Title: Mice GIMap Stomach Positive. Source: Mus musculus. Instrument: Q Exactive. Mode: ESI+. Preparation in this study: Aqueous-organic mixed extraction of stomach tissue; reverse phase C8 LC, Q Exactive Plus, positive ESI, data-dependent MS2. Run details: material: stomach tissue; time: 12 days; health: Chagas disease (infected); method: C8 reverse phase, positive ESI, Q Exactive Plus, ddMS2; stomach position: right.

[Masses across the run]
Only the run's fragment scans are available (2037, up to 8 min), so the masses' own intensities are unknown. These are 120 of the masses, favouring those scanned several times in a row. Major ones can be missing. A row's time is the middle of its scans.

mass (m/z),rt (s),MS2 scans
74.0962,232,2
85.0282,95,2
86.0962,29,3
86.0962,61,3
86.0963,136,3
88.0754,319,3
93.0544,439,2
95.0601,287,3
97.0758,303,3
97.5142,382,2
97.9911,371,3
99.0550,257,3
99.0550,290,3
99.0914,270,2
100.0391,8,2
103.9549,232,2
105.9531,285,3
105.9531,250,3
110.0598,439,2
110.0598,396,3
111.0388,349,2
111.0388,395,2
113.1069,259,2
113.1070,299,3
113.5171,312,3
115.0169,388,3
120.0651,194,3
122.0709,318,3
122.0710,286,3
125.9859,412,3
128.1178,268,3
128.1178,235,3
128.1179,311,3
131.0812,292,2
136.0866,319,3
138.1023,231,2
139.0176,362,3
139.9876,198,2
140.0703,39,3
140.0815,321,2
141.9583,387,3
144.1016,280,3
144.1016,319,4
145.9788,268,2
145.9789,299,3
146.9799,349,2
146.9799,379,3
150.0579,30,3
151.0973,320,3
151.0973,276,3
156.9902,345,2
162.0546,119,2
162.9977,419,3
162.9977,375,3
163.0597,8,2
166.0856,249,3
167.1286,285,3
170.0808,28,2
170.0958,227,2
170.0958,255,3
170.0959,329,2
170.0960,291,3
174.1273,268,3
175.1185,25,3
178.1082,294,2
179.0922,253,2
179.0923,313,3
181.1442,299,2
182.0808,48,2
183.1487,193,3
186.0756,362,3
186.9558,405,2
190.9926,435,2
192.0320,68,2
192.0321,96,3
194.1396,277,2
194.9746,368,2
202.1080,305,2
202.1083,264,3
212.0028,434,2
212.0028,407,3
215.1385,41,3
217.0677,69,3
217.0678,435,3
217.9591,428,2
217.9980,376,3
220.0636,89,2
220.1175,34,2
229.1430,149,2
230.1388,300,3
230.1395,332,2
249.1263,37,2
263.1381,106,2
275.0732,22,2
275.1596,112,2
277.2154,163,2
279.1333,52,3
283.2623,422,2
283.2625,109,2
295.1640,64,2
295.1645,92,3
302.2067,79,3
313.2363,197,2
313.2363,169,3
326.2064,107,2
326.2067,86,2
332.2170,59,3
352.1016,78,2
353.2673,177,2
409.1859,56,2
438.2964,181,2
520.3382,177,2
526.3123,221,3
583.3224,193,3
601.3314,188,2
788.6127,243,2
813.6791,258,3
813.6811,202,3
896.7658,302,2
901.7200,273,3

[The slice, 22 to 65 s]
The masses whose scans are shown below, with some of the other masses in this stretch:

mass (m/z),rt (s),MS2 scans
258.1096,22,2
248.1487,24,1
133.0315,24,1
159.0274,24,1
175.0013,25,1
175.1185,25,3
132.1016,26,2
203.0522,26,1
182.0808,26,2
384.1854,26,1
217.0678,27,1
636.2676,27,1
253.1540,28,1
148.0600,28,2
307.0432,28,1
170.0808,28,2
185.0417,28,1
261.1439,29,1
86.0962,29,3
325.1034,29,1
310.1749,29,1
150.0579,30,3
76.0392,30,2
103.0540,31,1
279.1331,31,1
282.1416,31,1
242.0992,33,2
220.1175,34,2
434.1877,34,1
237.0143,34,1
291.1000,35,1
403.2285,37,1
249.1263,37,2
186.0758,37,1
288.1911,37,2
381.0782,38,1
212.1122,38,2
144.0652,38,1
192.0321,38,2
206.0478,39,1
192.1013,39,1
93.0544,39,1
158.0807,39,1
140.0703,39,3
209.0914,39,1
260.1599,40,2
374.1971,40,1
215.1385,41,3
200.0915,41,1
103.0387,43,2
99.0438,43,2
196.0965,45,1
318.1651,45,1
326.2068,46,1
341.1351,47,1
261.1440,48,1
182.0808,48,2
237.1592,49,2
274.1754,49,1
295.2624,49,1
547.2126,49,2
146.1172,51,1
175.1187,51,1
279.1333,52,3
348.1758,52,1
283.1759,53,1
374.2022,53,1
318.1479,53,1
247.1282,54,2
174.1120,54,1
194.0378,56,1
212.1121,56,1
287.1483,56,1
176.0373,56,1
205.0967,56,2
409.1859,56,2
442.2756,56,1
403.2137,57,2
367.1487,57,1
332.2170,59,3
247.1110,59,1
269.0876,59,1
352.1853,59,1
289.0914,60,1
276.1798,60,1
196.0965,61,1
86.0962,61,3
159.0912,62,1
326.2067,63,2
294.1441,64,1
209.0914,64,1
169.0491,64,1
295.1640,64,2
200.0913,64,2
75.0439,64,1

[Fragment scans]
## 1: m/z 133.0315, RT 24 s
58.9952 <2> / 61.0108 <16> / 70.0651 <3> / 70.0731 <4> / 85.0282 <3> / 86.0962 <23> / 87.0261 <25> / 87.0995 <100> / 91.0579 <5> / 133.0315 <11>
Precursor loses CH2O2 to 87.0261.

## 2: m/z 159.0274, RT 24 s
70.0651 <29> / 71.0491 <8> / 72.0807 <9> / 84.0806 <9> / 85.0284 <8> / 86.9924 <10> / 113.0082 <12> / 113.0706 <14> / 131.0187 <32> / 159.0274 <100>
Tentative composition C5H4N4NaO+. This ion alone may not settle the call.

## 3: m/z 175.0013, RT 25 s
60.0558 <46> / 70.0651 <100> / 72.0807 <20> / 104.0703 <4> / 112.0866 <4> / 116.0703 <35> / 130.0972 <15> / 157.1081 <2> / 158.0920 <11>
Unknown.

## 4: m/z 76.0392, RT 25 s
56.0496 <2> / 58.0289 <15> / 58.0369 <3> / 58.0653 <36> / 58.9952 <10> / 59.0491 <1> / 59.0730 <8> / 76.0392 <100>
The ion is C2H6NO2+.

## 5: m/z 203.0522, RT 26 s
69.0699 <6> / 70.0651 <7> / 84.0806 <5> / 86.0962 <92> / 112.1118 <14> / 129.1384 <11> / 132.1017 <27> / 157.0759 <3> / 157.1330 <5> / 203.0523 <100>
Not annotated.

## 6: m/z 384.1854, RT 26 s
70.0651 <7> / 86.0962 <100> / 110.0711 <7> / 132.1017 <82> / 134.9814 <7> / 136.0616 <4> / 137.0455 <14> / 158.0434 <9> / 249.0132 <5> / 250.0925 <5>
Small ions: 137.0455 C5H5N4O+, 132.1017 C6H14NO2+, 110.0711 C5H8N3+, 86.0962 C5H12N+, 70.0651 C4H8N+.

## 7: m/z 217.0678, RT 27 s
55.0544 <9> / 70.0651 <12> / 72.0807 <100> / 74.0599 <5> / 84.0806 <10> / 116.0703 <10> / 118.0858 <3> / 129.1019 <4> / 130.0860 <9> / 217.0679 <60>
Small ions: 70.0651 C4H8N+, 55.0544 C4H7+.

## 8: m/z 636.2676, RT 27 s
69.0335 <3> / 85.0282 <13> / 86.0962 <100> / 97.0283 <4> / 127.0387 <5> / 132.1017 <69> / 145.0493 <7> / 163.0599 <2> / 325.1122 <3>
Formula candidates: C24H46NO18+, score 0.55; C28H48NO11P2+, score 0.32. Small ions: 145.0493 C6H9O4+, 132.1017 C6H14NO2+, 86.0962 C5H12N+, 85.0282 C4H5O2+.

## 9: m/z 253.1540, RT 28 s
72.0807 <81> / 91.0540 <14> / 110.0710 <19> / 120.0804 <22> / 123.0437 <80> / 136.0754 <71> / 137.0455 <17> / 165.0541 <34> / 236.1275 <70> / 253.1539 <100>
[M+H]+ of C13H20N2O3; best candidate, uncertain: N-(4-aminobutyl)-3-(3,4-dihydroxyphenyl)propanimidic acid, NCCCCNC(=O)CCc1ccc(O)c(O)c1.
Structure candidates for C13H20N2O3 [M+H]+, most likely first:
N-(4-aminobutyl)-3-(3,4-dihydroxyphenyl)propanimidic acid, NCCCCNC(=O)CCc1ccc(O)c(O)c1 0.53
other 0.47

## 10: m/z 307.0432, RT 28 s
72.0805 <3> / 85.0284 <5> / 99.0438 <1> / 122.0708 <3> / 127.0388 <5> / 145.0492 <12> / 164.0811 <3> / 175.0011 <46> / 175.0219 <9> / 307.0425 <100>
[M+K]+ of C10H12N4O5, probably Inosine, O=c1nc[nH]c2c1ncn2C1OC(CO)C(O)C1O. This ion alone may not settle the call.

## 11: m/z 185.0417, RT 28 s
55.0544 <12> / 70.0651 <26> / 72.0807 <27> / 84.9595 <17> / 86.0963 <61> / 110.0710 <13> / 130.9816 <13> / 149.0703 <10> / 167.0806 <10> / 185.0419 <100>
Small ions: 55.0544 C4H7+.

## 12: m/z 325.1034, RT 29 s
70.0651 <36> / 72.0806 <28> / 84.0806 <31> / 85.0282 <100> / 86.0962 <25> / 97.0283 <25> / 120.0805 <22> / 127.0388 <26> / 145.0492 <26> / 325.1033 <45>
Formula candidates: C14H17N2O7+, score 0.12. Small ions: 145.0492 C6H9O4+, 85.0282 C4H5O2+, 84.0806 C5H10N+, 72.0806 C4H10N+, 70.0651 C4H8N+.

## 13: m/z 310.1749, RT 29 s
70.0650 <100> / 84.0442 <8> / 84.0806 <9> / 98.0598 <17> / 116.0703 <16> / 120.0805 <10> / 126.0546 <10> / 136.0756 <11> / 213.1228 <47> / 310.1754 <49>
Likely Pro-Pro-Pro, O=C(O)C1CCCN1C(=O)C1CCCN1C(=O)C1CCCN1 or a close isomer (C15H23N3O4, [M+H]+). Class: Polypeptides.

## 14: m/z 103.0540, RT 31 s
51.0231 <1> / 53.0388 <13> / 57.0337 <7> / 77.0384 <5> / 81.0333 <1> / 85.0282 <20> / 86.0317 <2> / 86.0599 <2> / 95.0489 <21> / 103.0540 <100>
The ion is C8H7+.

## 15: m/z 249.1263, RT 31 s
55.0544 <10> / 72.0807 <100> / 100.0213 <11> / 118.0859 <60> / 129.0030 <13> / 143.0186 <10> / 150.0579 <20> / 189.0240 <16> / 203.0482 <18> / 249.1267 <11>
Likely CSCCC(NC(=O)C(N)C(C)C)C(=O)O or a close isomer (C10H20N2O3S, [M+H]+). Class: Carboxylic acids and derivatives.

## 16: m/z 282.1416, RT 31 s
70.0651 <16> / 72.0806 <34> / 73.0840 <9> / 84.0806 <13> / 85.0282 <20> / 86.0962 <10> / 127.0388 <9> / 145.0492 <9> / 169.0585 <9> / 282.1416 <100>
Small ions: 86.0962 C5H12N+, 85.0282 C4H5O2+, 84.0806 C5H10N+, 72.0806 C4H10N+, 70.0651 C4H8N+.

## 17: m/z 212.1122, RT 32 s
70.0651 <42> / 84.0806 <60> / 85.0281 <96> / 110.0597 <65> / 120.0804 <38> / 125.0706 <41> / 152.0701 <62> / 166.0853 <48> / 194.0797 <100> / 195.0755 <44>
Tentative composition C7H18NO6+. Class: Organooxygen compounds.

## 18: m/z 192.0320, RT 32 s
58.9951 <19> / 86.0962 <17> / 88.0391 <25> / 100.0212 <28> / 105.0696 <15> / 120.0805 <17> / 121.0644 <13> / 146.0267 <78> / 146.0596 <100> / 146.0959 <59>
C6H10NO4S+; most likely C6H9NO4S as [M+H]+. No structure assigned.

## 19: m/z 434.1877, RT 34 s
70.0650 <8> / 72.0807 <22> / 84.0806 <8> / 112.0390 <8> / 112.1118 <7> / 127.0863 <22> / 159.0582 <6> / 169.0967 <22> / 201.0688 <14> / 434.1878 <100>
C17H32N5O4S2+; most likely C17H31N5O4S2 as [M+H]+. No structure assigned. Class: Carboxylic acids and derivatives.

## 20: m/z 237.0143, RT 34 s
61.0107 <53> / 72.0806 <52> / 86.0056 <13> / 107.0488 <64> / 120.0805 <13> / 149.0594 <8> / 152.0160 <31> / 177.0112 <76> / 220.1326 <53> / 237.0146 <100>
[M+H]+ of C10H8N2OS2; best candidate, uncertain: 2-(4,5-dihydro-1,3-thiazol-2-yl)-1,3-benzothiazol-6-ol, Oc1ccc2nc(C3=NCCS3)sc2c1.
Structure candidates for C10H8N2OS2 [M+H]+, most likely first:
2-(4,5-dihydro-1,3-thiazol-2-yl)-1,3-benzothiazol-6-ol, Oc1ccc2nc(C3=NCCS3)sc2c1 0.51
2-(4,5-dihydro-1,3-thiazol-2-yl)-1,2-benzothiazol-3-one, O=c1c2ccccc2sn1C1=NCCS1 0.07
2-(4,5-dihydro-1,3-thiazol-2-yl)-1,3-benzothiazol-4-ol, Oc1cccc2sc(C3=NCCS3)nc12 0.03
other 0.39

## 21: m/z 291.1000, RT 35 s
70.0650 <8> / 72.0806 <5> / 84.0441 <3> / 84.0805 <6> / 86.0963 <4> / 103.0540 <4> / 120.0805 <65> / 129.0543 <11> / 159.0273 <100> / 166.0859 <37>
Small ions: 129.0543 C6H9O3+, 120.0805 C8H10N+, 84.0805 C5H10N+, 72.0806 C4H10N+, 70.0650 C4H8N+.

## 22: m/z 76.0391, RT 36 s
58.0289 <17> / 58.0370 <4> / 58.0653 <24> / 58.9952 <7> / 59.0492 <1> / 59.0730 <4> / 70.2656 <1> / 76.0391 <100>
The ion is C2H6NO2+.

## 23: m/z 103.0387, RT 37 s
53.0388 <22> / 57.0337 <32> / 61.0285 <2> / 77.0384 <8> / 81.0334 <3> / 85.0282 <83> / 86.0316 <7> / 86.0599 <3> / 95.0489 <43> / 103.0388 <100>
C4H7O3+; most likely C4H6O3 as [M+H]+. No structure assigned.
Structure candidates for C4H6O3 [M+H]+, most likely first:
Acetoacetic acid, CC(=O)CC(=O)O 0.21
T-HCA, O=C(O)C=CCO 0.11
other 0.68

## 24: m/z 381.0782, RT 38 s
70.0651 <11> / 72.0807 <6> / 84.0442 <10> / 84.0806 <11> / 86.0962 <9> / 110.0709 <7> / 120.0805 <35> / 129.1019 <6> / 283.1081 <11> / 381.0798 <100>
Small ions: 120.0805 C8H10N+, 86.0962 C5H12N+, 84.0806 C5H10N+, 84.0442 C4H6NO+, 70.0651 C4H8N+.

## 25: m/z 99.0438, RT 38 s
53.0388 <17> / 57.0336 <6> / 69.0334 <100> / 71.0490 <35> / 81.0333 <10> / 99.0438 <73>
The ion is C5H7O2+.

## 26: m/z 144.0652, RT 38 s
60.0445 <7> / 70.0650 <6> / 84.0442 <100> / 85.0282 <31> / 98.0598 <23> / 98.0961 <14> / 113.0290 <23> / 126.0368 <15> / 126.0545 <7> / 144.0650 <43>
The ion is C6H10NO3+.

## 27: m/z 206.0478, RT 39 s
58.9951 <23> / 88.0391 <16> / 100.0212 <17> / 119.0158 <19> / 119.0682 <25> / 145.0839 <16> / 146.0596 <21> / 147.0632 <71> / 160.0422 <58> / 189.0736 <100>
The ion is C7H12NO4S+. A better scan would help confirm this. Some main peaks are unassigned, so the spectrum may be mixed.

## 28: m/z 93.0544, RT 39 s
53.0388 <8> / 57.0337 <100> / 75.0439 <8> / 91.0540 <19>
C3H9O3+; most likely C3H8O3 as [M+H]+. No structure assigned. Class: Organooxygen compounds.
Structure candidates for C3H8O3 [M+H]+, most likely first:
Glycerol, OCC(O)CO 0.62
other 0.38

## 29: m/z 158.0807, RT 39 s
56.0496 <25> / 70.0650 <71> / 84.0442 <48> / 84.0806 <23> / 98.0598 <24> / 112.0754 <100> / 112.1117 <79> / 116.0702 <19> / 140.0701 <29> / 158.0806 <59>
The ion is C7H12NO3+.
Structure candidates, most likely first:
2-(ethylamino)pentanedioic acid, CCNC(CCC(=O)O)C(=O)O as [M+H-H2O]+ 0.10
1-ethyl-5-oxopyrrolidine-2-carboxylic acid, CCN1C(=O)CCC1C(=O)O as [M+H]+ 0.06
other 0.84

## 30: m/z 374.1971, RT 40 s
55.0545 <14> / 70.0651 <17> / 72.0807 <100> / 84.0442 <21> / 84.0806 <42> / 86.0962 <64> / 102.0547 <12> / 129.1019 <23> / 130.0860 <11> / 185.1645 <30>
Small ions: 129.1019 C6H13N2O+, 86.0962 C5H12N+, 84.0806 C5H10N+, 84.0442 C4H6NO+, 72.0807 C4H10N+.

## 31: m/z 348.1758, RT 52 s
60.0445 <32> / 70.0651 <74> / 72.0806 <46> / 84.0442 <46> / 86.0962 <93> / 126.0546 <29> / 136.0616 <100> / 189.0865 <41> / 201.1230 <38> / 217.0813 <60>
C14H26N3O7+; most likely C14H25N3O7 as [M+H]+. No structure assigned.

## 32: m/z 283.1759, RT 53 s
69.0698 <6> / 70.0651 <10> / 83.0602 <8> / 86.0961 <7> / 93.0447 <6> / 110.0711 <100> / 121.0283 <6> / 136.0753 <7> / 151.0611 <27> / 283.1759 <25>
C13H23N4O3+; most likely C13H22N4O3 as [M+H]+. No structure assigned. Class: Carboxylic acids and derivatives.
Structure candidates for C13H22N4O3 [M+H]+, most likely first:
COC(=O)C(Cc1cnc[nH]1)NC(=O)C(N)CC(C)C (in silico) 0.05
COC(=O)C(CC(C)C)NC(=O)C(N)Cc1cnc[nH]1 0.04
CCC(C)C(NC(=O)C(N)Cc1cnc[nH]1)C(=O)OC (in silico) 0.03
other 0.88

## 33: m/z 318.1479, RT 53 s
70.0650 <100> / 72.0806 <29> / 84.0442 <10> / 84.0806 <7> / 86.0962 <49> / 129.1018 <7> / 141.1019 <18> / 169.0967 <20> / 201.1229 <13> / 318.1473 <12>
[M+H]+ of C13H23N3O4S; a weak lead is Pro-Ala-Met, CSCCC(NC(=O)C(C)NC(=O)C1CCCN1)C(=O)O or something close to it.

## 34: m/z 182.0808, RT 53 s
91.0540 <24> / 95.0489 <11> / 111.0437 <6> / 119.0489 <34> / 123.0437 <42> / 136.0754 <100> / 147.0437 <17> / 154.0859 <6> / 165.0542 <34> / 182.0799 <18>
The ion is C9H12NO3+. Class: Carboxylic acids and derivatives.

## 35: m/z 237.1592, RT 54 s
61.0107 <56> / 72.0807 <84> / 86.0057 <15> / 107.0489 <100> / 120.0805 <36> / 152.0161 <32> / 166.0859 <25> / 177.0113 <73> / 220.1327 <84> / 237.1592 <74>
[M+H]+ of C13H20N2O2, probably N-(4-aminobutyl)-3-(4-hydroxyphenyl)propanimidic acid, NCCCCNC(=O)CCc1ccc(O)cc1.
Structure candidates for C13H20N2O2 [M+H]+, most likely first:
N-(4-aminobutyl)-3-(4-hydroxyphenyl)propanimidic acid, NCCCCNC(=O)CCc1ccc(O)cc1 0.72
other 0.28

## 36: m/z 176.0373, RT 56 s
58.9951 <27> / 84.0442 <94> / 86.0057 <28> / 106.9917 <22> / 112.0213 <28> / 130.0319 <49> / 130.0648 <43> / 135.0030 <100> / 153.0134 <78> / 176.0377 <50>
Tentative composition C6H10NO3S+. This spectrum alone may not be enough to confirm it.

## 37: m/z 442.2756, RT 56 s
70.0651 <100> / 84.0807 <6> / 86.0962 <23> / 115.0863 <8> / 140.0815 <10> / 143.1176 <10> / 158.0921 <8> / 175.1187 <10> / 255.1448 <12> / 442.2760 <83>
C19H36N7O5+; most likely C19H35N7O5 as [M+H]+. No structure assigned.

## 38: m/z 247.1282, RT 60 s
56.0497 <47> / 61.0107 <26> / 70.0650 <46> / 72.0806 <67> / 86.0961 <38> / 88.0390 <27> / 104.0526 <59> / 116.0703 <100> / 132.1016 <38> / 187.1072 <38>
C10H19N2O5+; most likely C10H18N2O5 as [M+H]+. No structure assigned. Class: Carboxylic acids and derivatives.
Structure candidates for C10H18N2O5 [M+H]+, most likely first:
aspartylleucine, CC(C)CC(NC(=O)C(N)CC(=O)O)C(=O)O 0.16
Asp-Ile, CCC(C)C(NC(=O)C(N)CC(=O)O)C(=O)O 0.16
other 0.68

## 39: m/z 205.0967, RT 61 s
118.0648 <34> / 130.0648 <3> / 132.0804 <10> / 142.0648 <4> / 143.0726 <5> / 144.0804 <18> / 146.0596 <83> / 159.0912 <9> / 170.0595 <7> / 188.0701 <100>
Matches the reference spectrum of Tryptophan. Formula C11H12N2O2, ion [M+H]+, structure NC(Cc1c[nH]c2ccccc12)C(=O)O.

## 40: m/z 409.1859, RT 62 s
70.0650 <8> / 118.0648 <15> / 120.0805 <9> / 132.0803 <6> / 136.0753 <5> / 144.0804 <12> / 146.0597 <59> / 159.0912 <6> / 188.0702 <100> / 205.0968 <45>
The ion is C22H25N4O4+. Class: Indoles and derivatives.

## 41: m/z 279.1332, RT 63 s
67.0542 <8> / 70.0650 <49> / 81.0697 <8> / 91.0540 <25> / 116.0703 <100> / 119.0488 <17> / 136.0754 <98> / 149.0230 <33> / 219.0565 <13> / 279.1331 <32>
Putatively tyrosyl-proline (C14H18N2O4, [M+H]+): NC(Cc1ccc(O)cc1)C(=O)N1CCCC1C(=O)O. Compound class: Organic acids and derivatives > Carboxylic acids and derivatives.

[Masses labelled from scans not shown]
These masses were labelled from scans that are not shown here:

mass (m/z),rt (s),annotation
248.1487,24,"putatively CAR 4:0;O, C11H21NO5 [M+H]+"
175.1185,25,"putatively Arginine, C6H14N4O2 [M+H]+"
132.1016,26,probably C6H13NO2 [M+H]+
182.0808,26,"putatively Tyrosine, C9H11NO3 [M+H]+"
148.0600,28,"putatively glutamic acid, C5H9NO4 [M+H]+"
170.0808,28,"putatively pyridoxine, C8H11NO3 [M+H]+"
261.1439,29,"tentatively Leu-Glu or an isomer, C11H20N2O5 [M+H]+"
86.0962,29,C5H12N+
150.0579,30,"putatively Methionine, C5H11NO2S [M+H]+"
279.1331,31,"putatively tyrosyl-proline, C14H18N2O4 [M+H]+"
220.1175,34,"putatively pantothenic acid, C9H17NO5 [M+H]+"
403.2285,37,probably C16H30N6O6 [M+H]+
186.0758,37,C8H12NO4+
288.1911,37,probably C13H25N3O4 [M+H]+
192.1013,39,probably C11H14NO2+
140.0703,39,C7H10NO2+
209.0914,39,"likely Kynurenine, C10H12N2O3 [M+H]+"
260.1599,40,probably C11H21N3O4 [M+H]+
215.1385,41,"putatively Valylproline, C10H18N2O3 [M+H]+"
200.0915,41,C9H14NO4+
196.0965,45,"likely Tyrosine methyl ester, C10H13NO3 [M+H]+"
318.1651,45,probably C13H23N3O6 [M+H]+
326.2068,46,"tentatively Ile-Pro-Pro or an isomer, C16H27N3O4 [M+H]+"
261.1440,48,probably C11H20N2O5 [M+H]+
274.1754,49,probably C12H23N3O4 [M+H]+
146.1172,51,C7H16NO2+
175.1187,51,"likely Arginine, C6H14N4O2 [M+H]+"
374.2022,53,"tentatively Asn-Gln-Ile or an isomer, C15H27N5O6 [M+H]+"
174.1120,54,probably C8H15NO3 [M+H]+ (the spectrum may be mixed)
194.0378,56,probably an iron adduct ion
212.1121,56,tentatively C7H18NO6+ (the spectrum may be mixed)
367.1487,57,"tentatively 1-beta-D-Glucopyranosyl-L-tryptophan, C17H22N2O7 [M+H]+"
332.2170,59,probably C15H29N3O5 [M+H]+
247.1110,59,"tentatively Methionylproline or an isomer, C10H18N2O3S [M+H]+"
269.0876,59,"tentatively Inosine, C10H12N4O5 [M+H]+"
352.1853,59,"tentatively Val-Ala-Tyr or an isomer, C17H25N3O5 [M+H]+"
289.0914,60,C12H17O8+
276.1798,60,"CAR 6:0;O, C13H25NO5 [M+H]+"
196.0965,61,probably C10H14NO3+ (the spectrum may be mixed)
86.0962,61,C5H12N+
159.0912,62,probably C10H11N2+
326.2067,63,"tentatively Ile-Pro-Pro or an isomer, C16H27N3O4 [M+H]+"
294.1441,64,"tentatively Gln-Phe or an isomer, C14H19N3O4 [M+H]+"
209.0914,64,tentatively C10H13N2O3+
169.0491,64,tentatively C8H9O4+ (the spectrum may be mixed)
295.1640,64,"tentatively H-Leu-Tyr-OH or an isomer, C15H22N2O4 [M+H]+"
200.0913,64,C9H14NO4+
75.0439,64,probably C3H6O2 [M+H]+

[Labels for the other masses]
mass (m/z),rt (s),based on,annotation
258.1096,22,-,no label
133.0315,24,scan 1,no label
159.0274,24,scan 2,tentatively C5H4N4NaO+
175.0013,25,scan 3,no label
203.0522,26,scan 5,no label
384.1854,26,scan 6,no label
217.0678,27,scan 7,no label
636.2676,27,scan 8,no label
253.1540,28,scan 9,"tentatively N-(4-aminobutyl)-3-(3,4-dihydroxyphenyl)propanimidic acid, C13H20N2O3 [M+H]+"
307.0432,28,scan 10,"likely Inosine, C10H12N4O5 [M+K]+"
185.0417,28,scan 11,no label
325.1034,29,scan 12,no label
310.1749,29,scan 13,"likely Pro-Pro-Pro or an isomer, C15H23N3O4 [M+H]+"
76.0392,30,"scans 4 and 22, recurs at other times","probably C2H6NO2+ (perhaps background, or a peak's tail)"
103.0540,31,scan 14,probably C8H7+
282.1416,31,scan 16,no label
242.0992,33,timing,probably [M+Na]+ of the molecule that gives 220.1175 (putatively pantothenic acid)
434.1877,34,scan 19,probably C17H31N5O4S2 [M+H]+
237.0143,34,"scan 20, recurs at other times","tentatively 2-(4,5-dihydro-1,3-thiazol-2-yl)-1,3-benzothiazol-6-ol, C10H8N2OS2 [M+H]+ (perhaps background, or a peak's tail)"
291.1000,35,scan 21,no label
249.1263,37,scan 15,"likely CSCCC(NC(=O)C(N)C(C)C)C(=O)O or an isomer, C10H20N2O3S [M+H]+"
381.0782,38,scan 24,no label
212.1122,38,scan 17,tentatively C7H18NO6+
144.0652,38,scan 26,C6H10NO3+
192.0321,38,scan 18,probably C6H9NO4S [M+H]+
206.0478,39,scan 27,probably C7H12NO4S+ (the spectrum may be mixed)
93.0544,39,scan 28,probably C3H8O3 [M+H]+
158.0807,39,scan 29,C7H12NO3+
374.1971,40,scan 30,no label
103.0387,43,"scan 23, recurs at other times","probably C4H6O3 [M+H]+ (perhaps background, or a peak's tail)"
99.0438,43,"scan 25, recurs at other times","C5H7O2+ (perhaps background, or a peak's tail)"
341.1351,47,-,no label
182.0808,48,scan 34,C9H12NO3+
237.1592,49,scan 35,"likely N-(4-aminobutyl)-3-(4-hydroxyphenyl)propanimidic acid, C13H20N2O2 [M+H]+"
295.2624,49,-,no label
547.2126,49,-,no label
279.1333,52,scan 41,"putatively tyrosyl-proline, C14H18N2O4 [M+H]+"
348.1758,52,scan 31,probably C14H25N3O7 [M+H]+
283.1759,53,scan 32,probably C13H22N4O3 [M+H]+
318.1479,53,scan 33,"tentatively Pro-Ala-Met or an isomer, C13H23N3O4S [M+H]+"
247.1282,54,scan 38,probably C10H18N2O5 [M+H]+
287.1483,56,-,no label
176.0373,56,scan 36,tentatively C6H10NO3S+
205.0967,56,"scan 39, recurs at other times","putatively Tryptophan, C11H12N2O2 [M+H]+ (perhaps background, or a peak's tail)"
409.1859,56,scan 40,C22H25N4O4+
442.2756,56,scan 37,probably C19H35N7O5 [M+H]+
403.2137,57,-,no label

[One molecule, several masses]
- At 34 s, 2 masses probably come from one molecule, putatively pantothenic acid (C9H17NO5): 220.1175 [M+H]+ and 242.0992 [M+Na]+.